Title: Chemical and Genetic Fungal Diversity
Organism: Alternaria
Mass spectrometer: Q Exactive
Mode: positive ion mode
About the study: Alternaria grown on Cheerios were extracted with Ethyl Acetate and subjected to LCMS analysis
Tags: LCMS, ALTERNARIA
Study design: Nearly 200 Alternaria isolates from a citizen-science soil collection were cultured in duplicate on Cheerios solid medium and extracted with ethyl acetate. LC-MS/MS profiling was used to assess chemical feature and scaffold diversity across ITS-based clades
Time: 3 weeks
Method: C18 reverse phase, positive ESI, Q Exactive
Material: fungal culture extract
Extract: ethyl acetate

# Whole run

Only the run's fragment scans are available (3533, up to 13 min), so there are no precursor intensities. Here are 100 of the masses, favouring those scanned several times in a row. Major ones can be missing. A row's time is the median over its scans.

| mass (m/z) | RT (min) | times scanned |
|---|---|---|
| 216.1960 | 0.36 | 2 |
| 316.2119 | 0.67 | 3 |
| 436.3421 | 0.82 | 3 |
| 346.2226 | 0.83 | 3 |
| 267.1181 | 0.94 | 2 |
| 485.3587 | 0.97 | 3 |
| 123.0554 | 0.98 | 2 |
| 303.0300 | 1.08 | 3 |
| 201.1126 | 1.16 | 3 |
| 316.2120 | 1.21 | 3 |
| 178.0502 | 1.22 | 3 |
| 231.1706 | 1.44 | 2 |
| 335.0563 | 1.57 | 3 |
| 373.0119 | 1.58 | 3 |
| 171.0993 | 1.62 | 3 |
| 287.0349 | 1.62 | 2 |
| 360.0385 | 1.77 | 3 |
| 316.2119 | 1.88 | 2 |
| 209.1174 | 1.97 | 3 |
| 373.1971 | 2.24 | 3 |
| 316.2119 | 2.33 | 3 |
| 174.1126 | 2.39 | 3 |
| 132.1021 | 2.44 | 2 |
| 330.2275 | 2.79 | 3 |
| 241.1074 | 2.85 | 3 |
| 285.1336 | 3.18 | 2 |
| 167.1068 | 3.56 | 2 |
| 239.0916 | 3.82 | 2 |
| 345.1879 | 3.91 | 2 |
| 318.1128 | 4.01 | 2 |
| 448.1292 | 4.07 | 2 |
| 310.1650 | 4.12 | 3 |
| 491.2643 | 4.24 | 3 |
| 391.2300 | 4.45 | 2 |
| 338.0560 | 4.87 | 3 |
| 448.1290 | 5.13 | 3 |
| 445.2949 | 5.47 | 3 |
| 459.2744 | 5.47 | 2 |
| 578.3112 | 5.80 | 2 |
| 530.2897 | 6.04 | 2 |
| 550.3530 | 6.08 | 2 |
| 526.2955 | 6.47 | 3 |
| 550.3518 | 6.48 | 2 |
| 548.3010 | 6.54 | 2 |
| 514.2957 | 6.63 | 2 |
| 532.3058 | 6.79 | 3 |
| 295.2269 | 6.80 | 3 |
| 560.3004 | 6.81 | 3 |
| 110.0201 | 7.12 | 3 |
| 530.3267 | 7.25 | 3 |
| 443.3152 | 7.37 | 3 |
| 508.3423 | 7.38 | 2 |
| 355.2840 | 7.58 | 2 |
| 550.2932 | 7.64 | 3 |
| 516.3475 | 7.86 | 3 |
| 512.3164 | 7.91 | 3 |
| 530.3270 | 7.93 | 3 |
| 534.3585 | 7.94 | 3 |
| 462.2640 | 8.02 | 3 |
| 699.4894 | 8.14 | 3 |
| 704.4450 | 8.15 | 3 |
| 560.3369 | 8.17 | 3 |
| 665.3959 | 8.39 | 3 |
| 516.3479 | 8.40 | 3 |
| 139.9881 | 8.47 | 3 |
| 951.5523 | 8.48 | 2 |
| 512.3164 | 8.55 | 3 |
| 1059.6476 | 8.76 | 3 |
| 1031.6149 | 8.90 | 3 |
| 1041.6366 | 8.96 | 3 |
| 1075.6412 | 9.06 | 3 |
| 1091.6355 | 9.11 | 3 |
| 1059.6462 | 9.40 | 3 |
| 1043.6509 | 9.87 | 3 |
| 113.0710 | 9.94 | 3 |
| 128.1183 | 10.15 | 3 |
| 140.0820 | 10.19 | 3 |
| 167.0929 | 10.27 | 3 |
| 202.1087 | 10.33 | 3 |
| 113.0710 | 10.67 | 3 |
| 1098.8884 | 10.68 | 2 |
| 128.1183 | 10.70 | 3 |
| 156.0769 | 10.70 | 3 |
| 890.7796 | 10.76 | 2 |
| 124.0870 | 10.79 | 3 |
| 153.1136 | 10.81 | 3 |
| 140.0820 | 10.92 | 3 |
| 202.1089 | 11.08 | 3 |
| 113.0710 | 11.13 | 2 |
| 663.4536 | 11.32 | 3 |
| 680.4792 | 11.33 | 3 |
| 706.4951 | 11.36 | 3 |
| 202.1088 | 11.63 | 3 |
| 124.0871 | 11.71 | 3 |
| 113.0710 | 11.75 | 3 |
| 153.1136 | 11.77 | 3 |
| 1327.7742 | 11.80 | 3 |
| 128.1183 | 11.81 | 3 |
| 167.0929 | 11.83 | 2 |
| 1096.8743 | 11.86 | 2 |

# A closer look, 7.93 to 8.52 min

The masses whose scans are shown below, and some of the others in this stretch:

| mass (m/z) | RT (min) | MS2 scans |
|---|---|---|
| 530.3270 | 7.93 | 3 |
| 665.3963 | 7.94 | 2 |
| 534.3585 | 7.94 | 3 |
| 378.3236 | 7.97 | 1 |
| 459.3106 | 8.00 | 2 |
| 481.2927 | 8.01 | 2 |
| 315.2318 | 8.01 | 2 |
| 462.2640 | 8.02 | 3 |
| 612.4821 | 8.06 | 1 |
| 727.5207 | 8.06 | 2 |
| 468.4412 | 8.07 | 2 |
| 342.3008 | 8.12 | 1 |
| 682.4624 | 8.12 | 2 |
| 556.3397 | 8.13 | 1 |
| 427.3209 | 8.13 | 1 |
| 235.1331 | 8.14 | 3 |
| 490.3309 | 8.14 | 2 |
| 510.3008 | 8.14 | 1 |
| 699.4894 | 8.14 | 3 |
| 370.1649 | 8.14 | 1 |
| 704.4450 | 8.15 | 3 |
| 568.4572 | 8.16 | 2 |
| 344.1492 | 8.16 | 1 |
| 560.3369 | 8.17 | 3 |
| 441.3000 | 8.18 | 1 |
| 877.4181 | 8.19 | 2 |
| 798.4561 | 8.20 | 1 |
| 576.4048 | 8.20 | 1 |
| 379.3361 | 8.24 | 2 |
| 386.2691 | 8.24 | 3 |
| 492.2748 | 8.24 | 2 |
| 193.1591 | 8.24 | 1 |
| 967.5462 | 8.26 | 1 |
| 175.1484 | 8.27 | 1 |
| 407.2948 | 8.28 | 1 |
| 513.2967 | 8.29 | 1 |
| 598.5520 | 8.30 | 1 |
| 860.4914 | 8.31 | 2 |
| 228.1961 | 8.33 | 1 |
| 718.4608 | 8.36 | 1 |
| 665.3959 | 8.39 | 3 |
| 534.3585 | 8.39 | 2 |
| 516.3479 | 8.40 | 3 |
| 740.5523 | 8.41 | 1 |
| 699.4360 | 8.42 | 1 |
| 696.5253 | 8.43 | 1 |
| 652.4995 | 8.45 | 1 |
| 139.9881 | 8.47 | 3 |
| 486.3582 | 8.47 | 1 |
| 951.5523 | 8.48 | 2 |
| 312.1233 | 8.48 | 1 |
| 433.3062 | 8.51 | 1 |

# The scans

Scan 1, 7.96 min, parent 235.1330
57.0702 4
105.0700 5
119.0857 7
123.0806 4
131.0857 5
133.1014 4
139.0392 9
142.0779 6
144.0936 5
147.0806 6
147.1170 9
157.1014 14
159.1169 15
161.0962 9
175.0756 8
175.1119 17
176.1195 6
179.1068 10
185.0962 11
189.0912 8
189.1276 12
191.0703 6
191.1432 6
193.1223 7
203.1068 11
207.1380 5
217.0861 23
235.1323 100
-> Likely formula C14H18O3 ([M+H]+, ion C14H19O3+). Class: Pyrans.
Ranked candidates for C14H18O3 [M+H]+: Phomenin B, CC=C(C)C=C(C)c1cc(OC)c(C)c(=O)o1 28%; CC=C(C)C=C(C)c1oc(=O)cc(OC)c1C 14%; CCC=C(C)C=Cc1cc(OC)c(C)c(=O)o1 4%; something else 54%
Peak assignments: 57.0702 C4H9+; 105.0700 C8H9+; 119.0857 C9H11+; 123.0806 C8H11O+; 131.0857 C10H11+; 133.1014 C10H13+; 139.0392 C7H7O3+ (C7H12 lost); 142.0779 C11H10+•; 144.0936 C11H12+•; 147.0806 C10H11O+ (C4H8O2 lost); 147.1170 C11H15+ (C3H4O3 lost); 157.1014 C12H13+ (C2H6O3 lost); 159.1169 C12H15+ (C2H4O3 lost); 161.0962 C11H13O+ (C3H6O2 lost); 175.0756 C11H11O2+ (C3H8O lost); 175.1119 C12H15O+ (C2H4O2 lost); 176.1195 C12H16O+•; 179.1068 C11H15O2+ (C3H4O lost); 185.0962 C13H13O+; 189.0912 C12H13O2+ (C2H6O lost); 189.1276 C13H17O+ (CH2O2 lost); 191.0703 C11H11O3+ (C3H8 lost); 191.1432 C13H19O+ (CO2 lost); 193.1223 C12H17O2+ (C2H2O lost); 203.1068 C13H15O2+ (CH4O lost); 207.1380 C13H19O2+ (CO lost); 235.1323 precursor

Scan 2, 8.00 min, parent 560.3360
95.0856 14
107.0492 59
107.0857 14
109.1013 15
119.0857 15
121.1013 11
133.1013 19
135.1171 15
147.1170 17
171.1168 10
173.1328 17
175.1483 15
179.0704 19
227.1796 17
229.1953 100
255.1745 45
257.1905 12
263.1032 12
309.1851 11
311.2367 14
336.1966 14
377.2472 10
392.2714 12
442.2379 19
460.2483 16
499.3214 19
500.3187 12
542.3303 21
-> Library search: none. Candidate ion formulas, none certain: C35H46NO5+, score 0.12. By mass alone: 173.1328 C13H17+, 171.1168 C13H15+, 147.1170 C11H15+, 135.1171 C10H15+, 133.1013 C10H13+, 119.0857 C9H11+, 109.1013 C8H13+, 107.0857 C8H11+, 107.0492 C7H7O+, 95.0856 C7H11+.

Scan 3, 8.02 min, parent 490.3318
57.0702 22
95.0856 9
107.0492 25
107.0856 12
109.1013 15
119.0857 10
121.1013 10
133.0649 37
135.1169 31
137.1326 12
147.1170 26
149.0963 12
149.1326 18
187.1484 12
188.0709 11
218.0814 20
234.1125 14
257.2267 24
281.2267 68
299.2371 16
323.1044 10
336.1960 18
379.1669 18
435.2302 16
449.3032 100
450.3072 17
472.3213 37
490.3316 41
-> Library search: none. No formula scored well. Mass differences fit H2O to 472.3213. By mass alone: 149.1326 C11H17+, 149.0963 C10H13O+, 147.1170 C11H15+, 137.1326 C10H17+, 135.1169 C10H15+, 119.0857 C9H11+, 109.1013 C8H13+, 107.0856 C8H11+, 107.0492 C7H7O+, 95.0856 C7H11+, 57.0702 C4H9+.

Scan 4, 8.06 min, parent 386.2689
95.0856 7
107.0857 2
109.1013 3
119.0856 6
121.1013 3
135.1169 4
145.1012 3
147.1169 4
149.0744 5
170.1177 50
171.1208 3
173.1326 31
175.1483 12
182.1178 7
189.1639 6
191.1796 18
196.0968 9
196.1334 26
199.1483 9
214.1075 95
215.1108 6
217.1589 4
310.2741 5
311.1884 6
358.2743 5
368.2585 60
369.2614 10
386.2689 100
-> Likely formula C24H35NO3 ([M+H]+, ion C24H36NO3+).
Peak assignments: 95.0856 C7H11+; 119.0856 C9H11+; 135.1169 C10H15+; 147.1169 C11H15+; 170.1177 C9H16NO2+; 173.1326 C13H17+; 175.1483 C13H19+; 182.1178 C10H16NO2+; 189.1639 C14H21+; 191.1796 C14H23+; 196.0968 C10H14NO3+; 196.1334 C11H18NO2+; 199.1483 C15H19+; 217.1589 C15H21O+; 358.2743 C23H36NO2+ (CO lost); 368.2585 C24H34NO2+ (H2O lost); 386.2689 precursor

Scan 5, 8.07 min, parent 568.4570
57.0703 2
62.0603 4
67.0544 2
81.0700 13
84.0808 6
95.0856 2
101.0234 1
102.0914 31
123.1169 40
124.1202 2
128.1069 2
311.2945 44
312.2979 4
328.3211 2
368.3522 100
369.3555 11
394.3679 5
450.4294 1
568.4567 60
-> The ion is C33H62NO6+. Class: Fatty Acyls.
Peak assignments: 62.0603 C2H8NO+; 81.0700 C6H9+; 84.0808 C5H10N+; 102.0914 C5H12NO+; 123.1169 C9H15+; 311.2945 C20H39O2+; 368.3522 C23H46NO2+; 394.3679 C25H48NO2+; 568.4567 precursor

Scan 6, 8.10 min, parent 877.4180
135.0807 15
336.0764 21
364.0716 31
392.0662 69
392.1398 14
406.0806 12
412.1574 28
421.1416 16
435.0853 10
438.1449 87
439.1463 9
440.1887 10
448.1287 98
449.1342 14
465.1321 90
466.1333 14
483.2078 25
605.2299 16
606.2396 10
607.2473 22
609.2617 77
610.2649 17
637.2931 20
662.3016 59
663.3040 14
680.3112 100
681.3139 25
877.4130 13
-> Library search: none. No formula scored well. By mass alone: 135.0807 C9H11O+.

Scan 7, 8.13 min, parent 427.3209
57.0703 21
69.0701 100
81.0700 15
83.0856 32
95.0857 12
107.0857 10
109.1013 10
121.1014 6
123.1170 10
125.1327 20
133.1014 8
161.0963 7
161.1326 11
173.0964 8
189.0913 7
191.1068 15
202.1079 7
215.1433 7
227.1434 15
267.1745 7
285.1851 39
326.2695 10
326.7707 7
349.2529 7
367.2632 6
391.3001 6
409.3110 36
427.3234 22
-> The ion is C28H43O3+. Class: Steroids and steroid derivatives.
Peak assignments: 57.0703 C4H9+; 69.0701 C5H9+; 81.0700 C6H9+; 83.0856 C6H11+; 95.0857 C7H11+; 107.0857 C8H11+; 109.1013 C8H13+; 123.1170 C9H15+; 125.1327 C9H17+; 133.1014 C10H13+; 161.0963 C11H13O+; 161.1326 C12H17+; 173.0964 C12H13O+; 189.0913 C12H13O2+; 191.1068 C12H15O2+; 215.1433 C15H19O+; 227.1434 C16H19O+; 267.1745 C19H23O+; 285.1851 C19H25O2+; 349.2529 C25H33O+; 367.2632 C25H35O2+ (C3H8O lost); 391.3001 C28H39O+ (2 H2O lost); 409.3110 C28H41O2+ (H2O lost); 427.3234 precursor

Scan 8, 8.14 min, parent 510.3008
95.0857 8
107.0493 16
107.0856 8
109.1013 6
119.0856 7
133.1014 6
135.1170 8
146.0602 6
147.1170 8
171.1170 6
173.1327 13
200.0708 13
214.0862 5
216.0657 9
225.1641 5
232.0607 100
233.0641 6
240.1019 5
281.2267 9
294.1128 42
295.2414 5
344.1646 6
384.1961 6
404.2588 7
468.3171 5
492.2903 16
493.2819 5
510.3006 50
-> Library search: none. Candidate ion formulas, none certain: C26H44N3O5S+, score 0.23. Mass differences fit H2O to 492.2903. By mass alone: 173.1327 C13H17+, 171.1170 C13H15+, 147.1170 C11H15+, 135.1170 C10H15+, 133.1014 C10H13+, 119.0856 C9H11+, 109.1013 C8H13+, 107.0856 C8H11+, 107.0493 C7H7O+, 95.0857 C7H11+.

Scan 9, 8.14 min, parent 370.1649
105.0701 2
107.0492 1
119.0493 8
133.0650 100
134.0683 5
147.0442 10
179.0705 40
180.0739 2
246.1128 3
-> Tentative composition C21H24NO5+.
Peak assignments: 119.0493 C8H7O+; 133.0650 C9H9O+; 147.0442 C9H7O2+; 179.0705 C10H11O3+

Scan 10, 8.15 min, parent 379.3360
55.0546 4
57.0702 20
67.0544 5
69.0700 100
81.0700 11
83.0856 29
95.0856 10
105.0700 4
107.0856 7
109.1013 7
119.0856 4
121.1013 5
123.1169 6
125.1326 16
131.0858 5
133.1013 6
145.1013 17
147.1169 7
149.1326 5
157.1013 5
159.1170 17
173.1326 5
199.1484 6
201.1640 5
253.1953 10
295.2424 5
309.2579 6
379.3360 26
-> The ion is C28H43+. Class: Steroids and steroid derivatives.
Ranked candidates: Ergosterol, CC(C)C(C)C=CC(C)C1CCC2C3=CC=C4CC(O)CCC4(C)C3CCC21C as [M+H-H2O]+ 26%; CC(C)C(C)C=CC(C)C1CCC2C3C(O)C=C4CC(O)CCC4(C)C3CCC12C as [M+H-2H2O]+ 8%; CC1=C(C=CC2=CCCC3(C)C2CCC3C(C)C=CC(C)C(C)C)CC(O)CC1 as [M+H-H2O]+ 4%; ergosta-7,22-diene-3beta,6beta-diol, CC(C)C(C)C=CC(C)C1CCC2C3=CC(O)C4CC(O)CCC4(C)C3CCC21C as [M+H-2H2O]+ 3%; something else 59%
Peak assignments: 55.0546 C4H7+; 57.0702 C4H9+; 67.0544 C5H7+; 69.0700 C5H9+; 81.0700 C6H9+; 83.0856 C6H11+; 95.0856 C7H11+; 105.0700 C8H9+; 107.0856 C8H11+; 109.1013 C8H13+; 119.0856 C9H11+; 123.1169 C9H15+; 125.1326 C9H17+; 131.0858 C10H11+; 133.1013 C10H13+; 145.1013 C11H13+; 147.1169 C11H15+; 149.1326 C11H17+; 157.1013 C12H13+; 159.1170 C12H15+; 173.1326 C13H17+; 199.1484 C15H19+; 201.1640 C15H21+; 253.1953 C19H25+; 295.2424 C22H31+ (C6H12 lost); 309.2579 C23H33+ (C5H10 lost); 379.3360 precursor

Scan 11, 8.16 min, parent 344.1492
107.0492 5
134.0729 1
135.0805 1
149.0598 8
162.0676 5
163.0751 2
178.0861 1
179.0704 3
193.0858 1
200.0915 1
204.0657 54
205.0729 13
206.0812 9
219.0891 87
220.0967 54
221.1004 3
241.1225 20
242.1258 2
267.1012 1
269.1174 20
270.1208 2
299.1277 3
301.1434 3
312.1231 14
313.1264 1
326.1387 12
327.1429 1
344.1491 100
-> The ion is C19H22NO5+.
Peak assignments: 107.0492 C7H7O+; 149.0598 C9H9O2+; 204.0657 C11H10NO3+; 205.0729 C11H11NO3+•; 206.0812 C11H12NO3+; 219.0891 C12H13NO3+•; 220.0967 C12H14NO3+; 241.1225 C16H17O2+; 269.1174 C17H17O3+ (C2H5NO2 lost); 312.1231 C18H18NO4+ (CH4O lost); 326.1387 C19H20NO4+ (H2O lost); 344.1491 precursor

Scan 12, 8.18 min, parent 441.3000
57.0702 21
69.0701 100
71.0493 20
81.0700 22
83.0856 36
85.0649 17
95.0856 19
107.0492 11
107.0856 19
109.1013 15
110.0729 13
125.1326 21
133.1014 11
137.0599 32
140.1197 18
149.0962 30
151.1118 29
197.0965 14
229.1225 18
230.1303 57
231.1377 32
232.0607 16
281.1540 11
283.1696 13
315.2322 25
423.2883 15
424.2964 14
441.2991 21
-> The ion is C28H41O4+.
Peak assignments: 57.0702 C4H9+; 69.0701 C5H9+; 71.0493 C4H7O+; 81.0700 C6H9+; 83.0856 C6H11+; 85.0649 C5H9O+; 95.0856 C7H11+; 107.0492 C7H7O+; 107.0856 C8H11+; 109.1013 C8H13+; 125.1326 C9H17+; 133.1014 C10H13+; 137.0599 C8H9O2+; 149.0962 C10H13O+; 151.1118 C10H15O+; 197.0965 C14H13O+; 229.1225 C15H17O2+; 230.1303 C15H18O2+•; 231.1377 C15H19O2+; 281.1540 C19H21O2+; 283.1696 C19H23O2+; 315.2322 C21H31O2+; 423.2883 C28H39O3+ (H2O lost); 424.2964 C28H40O3+•; 441.2991 precursor

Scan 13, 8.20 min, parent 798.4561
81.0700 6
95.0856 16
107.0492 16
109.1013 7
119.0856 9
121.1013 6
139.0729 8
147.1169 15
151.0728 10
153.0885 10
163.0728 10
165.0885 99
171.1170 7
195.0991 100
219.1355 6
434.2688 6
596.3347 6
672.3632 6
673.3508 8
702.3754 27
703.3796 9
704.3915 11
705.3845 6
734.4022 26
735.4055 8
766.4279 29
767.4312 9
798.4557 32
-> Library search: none. No formula scored well. By mass alone: 171.1170 C13H15+, 147.1169 C11H15+, 119.0856 C9H11+, 109.1013 C8H13+, 107.0492 C7H7O+, 95.0856 C7H11+, 81.0700 C6H9+.

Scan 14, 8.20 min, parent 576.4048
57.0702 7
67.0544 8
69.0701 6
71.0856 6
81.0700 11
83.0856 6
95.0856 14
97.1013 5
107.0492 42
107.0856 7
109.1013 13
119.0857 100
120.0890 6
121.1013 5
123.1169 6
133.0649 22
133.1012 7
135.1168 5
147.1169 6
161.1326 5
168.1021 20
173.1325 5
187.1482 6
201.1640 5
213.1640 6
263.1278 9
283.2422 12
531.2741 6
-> Precursor ion composition C37H54NO4+; no structure assigned.
Peak assignments: 57.0702 C4H9+; 67.0544 C5H7+; 69.0701 C5H9+; 71.0856 C5H11+; 81.0700 C6H9+; 83.0856 C6H11+; 95.0856 C7H11+; 97.1013 C7H13+; 107.0492 C7H7O+; 107.0856 C8H11+; 109.1013 C8H13+; 119.0857 C9H11+; 123.1169 C9H15+; 133.0649 C9H9O+; 133.1012 C10H13+; 135.1168 C10H15+; 147.1169 C11H15+; 161.1326 C12H17+; 168.1021 C9H14NO2+; 173.1325 C13H17+; 187.1482 C14H19+; 201.1640 C15H21+; 213.1640 C16H21+; 263.1278 C15H19O4+; 283.2422 C21H31+

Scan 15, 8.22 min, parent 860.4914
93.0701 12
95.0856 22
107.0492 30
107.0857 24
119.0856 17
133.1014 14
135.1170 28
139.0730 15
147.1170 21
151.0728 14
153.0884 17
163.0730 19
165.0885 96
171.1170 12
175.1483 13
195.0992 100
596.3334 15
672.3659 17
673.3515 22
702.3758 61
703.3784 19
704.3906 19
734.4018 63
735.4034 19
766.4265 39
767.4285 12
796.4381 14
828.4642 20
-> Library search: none. No formula scored well. Mass differences fit CH4O to 828.4642. By mass alone: 171.1170 C13H15+, 147.1170 C11H15+, 135.1170 C10H15+, 133.1014 C10H13+, 119.0856 C9H11+, 107.0857 C8H11+, 107.0492 C7H7O+, 95.0856 C7H11+, 93.0701 C7H9+.

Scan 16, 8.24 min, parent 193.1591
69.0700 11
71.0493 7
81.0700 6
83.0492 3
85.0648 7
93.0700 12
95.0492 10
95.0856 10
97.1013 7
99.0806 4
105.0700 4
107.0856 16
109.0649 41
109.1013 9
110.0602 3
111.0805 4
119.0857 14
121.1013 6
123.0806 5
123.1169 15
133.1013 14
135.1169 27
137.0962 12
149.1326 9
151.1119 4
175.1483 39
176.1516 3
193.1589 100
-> The ion is C13H21O+.
Ranked candidates for C13H20O [M+H]+: Ionone, CC(=O)C=CC1C(C)=CCCC1(C)C 39%; pseudoionone, CC(=O)C=CC=C(C)CCC=C(C)C 10%; 7-methyl-4-propan-2-yl-1,3,3a,4,5,7a-hexahydroinden-2-one, CC1=CCC(C(C)C)C2CC(=O)CC12 4%; something else 47%
Peak assignments: 69.0700 C5H9+; 71.0493 C4H7O+; 81.0700 C6H9+; 83.0492 C5H7O+; 85.0648 C5H9O+; 93.0700 C7H9+; 95.0492 C6H7O+ (C7H14 lost); 95.0856 C7H11+ (C6H10O lost); 97.1013 C7H13+ (C6H8O lost); 99.0806 C6H11O+ (C7H10 lost); 105.0700 C8H9+ (C5H12O lost); 107.0856 C8H11+ (C5H10O lost); 109.0649 C7H9O+ (C6H12 lost); 109.1013 C8H13+ (C5H8O lost); 111.0805 C7H11O+ (C6H10 lost); 119.0857 C9H11+ (C4H10O lost); 123.0806 C8H11O+ (C5H10 lost); 123.1169 C9H15+ (C4H6O lost); 133.1013 C10H13+ (C3H8O lost); 135.1169 C10H15+ (C3H6O lost); 137.0962 C9H13O+ (C4H8 lost); 149.1326 C11H17+ (C2H4O lost); 151.1119 C10H15O+ (C3H6 lost); 175.1483 C13H19+ (H2O lost); 193.1589 precursor

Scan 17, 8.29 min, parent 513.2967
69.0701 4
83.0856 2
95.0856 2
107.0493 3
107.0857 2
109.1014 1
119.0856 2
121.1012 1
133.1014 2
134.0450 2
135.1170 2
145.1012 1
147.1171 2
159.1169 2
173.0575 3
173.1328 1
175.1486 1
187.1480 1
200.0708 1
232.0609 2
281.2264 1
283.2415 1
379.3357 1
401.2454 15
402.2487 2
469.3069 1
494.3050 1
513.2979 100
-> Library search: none. No formula scored well. By mass alone: 173.1328 C13H17+, 159.1169 C12H15+, 147.1171 C11H15+, 145.1012 C11H13+, 135.1170 C10H15+, 133.1014 C10H13+, 119.0856 C9H11+, 109.1014 C8H13+, 107.0857 C8H11+, 107.0493 C7H7O+, 95.0856 C7H11+, 83.0856 C6H11+, 69.0701 C5H9+.

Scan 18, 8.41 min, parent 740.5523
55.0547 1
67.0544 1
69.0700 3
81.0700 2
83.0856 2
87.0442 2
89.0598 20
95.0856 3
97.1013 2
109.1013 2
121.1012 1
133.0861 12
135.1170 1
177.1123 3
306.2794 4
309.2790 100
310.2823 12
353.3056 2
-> Likely formula C38H74O12 ([M+NH4]+, ion C38H78NO12+). Class: Fatty Acyls.
Ranked candidates for C38H74O12 [M+NH4]+: CCCCCCCCC=CCCCCCCCC(=O)OCCOCCOCCOCCOCCOCCOCCOCCOCCOCCO (in silico) 22%; something else 78%
Peak assignments: 89.0598 C4H9O2+; 133.0861 C6H13O3+; 309.2790 C20H37O2+

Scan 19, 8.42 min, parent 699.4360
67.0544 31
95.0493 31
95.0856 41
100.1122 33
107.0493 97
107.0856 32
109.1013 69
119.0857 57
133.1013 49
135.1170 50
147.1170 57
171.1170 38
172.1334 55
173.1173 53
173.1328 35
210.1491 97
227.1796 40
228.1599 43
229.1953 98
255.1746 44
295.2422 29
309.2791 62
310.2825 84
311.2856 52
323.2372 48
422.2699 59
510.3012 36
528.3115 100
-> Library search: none. No formula scored well. By mass alone: 173.1328 C13H17+, 173.1173 C9H17O3+, 172.1334 C9H18NO2+, 171.1170 C13H15+, 147.1170 C11H15+, 135.1170 C10H15+, 133.1013 C10H13+, 119.0857 C9H11+, 109.1013 C8H13+, 107.0856 C8H11+, 107.0493 C7H7O+, 100.1122 C6H14N+, 95.0856 C7H11+, 95.0493 C6H7O+, 67.0544 C5H7+.

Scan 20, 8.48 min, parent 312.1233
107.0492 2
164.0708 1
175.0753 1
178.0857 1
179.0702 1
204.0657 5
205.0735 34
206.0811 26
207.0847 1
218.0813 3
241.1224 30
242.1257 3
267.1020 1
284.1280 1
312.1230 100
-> The ion is C18H18NO4+.
Peak assignments: 107.0492 C7H7O+; 204.0657 C11H10NO3+; 205.0735 C11H11NO3+•; 206.0811 C11H12NO3+; 218.0813 C12H12NO3+ (C6H6O lost); 241.1224 C16H17O2+ (C2HNO2 lost); 312.1230 precursor

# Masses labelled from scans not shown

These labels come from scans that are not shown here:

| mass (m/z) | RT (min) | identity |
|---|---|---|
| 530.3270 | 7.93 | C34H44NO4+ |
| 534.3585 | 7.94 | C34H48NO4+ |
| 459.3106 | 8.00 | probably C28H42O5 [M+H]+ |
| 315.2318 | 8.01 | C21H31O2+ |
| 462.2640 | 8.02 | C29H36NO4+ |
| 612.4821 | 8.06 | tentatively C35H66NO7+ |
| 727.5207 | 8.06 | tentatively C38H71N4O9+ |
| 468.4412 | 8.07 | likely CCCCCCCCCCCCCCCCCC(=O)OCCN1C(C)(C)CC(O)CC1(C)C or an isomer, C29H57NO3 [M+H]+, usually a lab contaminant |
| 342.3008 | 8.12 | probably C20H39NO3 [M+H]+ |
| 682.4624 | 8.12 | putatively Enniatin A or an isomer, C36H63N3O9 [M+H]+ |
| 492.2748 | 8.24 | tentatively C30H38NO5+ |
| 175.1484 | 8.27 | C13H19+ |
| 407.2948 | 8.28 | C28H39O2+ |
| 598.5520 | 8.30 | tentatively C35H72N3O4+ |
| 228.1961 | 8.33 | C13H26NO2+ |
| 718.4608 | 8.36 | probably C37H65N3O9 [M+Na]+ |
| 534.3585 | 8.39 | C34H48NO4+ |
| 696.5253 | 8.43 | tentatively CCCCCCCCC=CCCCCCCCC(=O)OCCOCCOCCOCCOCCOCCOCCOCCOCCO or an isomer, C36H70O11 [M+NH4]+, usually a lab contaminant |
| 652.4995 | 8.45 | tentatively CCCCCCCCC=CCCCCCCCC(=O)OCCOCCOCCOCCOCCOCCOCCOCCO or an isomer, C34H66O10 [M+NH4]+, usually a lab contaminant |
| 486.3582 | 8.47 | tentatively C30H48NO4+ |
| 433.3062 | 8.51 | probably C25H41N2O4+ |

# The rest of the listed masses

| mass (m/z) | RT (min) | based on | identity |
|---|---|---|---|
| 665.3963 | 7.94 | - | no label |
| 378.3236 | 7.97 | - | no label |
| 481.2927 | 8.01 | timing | probably [M+Na]+ of the molecule that gives 459.3106 (C28H42O5) |
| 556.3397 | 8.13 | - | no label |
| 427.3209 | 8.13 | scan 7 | C28H43O3+ |
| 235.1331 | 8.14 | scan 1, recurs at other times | probably C14H18O3 [M+H]+ (perhaps background, or a peak's tail) |
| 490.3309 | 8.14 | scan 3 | no label |
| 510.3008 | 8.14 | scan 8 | no label |
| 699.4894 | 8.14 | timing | probably [M+NH4]+ of the molecule that gives 682.4624 (putatively Enniatin A or an isomer) |
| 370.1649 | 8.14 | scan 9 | tentatively C21H24NO5+ |
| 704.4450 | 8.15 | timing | probably [M+Na]+ of the molecule that gives 682.4624 (putatively Enniatin A or an isomer) |
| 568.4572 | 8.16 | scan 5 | C33H62NO6+ |
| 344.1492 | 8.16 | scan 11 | C19H22NO5+ |
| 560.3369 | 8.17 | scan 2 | no label |
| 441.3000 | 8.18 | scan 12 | C28H41O4+ |
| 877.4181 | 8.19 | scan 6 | no label |
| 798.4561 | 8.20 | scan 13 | no label |
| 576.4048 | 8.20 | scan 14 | C37H54NO4+ |
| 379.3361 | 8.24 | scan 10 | C28H43+ |
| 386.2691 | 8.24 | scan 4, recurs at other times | probably C24H35NO3 [M+H]+ (perhaps background, or a peak's tail) |
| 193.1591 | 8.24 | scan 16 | C13H21O+ |
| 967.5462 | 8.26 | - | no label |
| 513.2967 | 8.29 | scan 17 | no label |
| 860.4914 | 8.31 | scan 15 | no label |
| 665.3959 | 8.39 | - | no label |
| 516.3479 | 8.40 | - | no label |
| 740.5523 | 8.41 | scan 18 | probably C38H74O12 [M+NH4]+ |
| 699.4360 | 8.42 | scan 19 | no label |
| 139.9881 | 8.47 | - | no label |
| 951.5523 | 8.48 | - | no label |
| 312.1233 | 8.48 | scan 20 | C18H18NO4+ |

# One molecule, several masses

- At 8.00 min, 2 masses probably come from one molecule, C28H42O5: 459.3106 [M+H]+ and 481.2927 [M+Na]+.
- At 8.12 min, 3 masses probably come from one molecule, putatively Enniatin A or an isomer (C36H63N3O9): 682.4624 [M+H]+, 704.4450 [M+Na]+ and 699.4894 [M+NH4]+.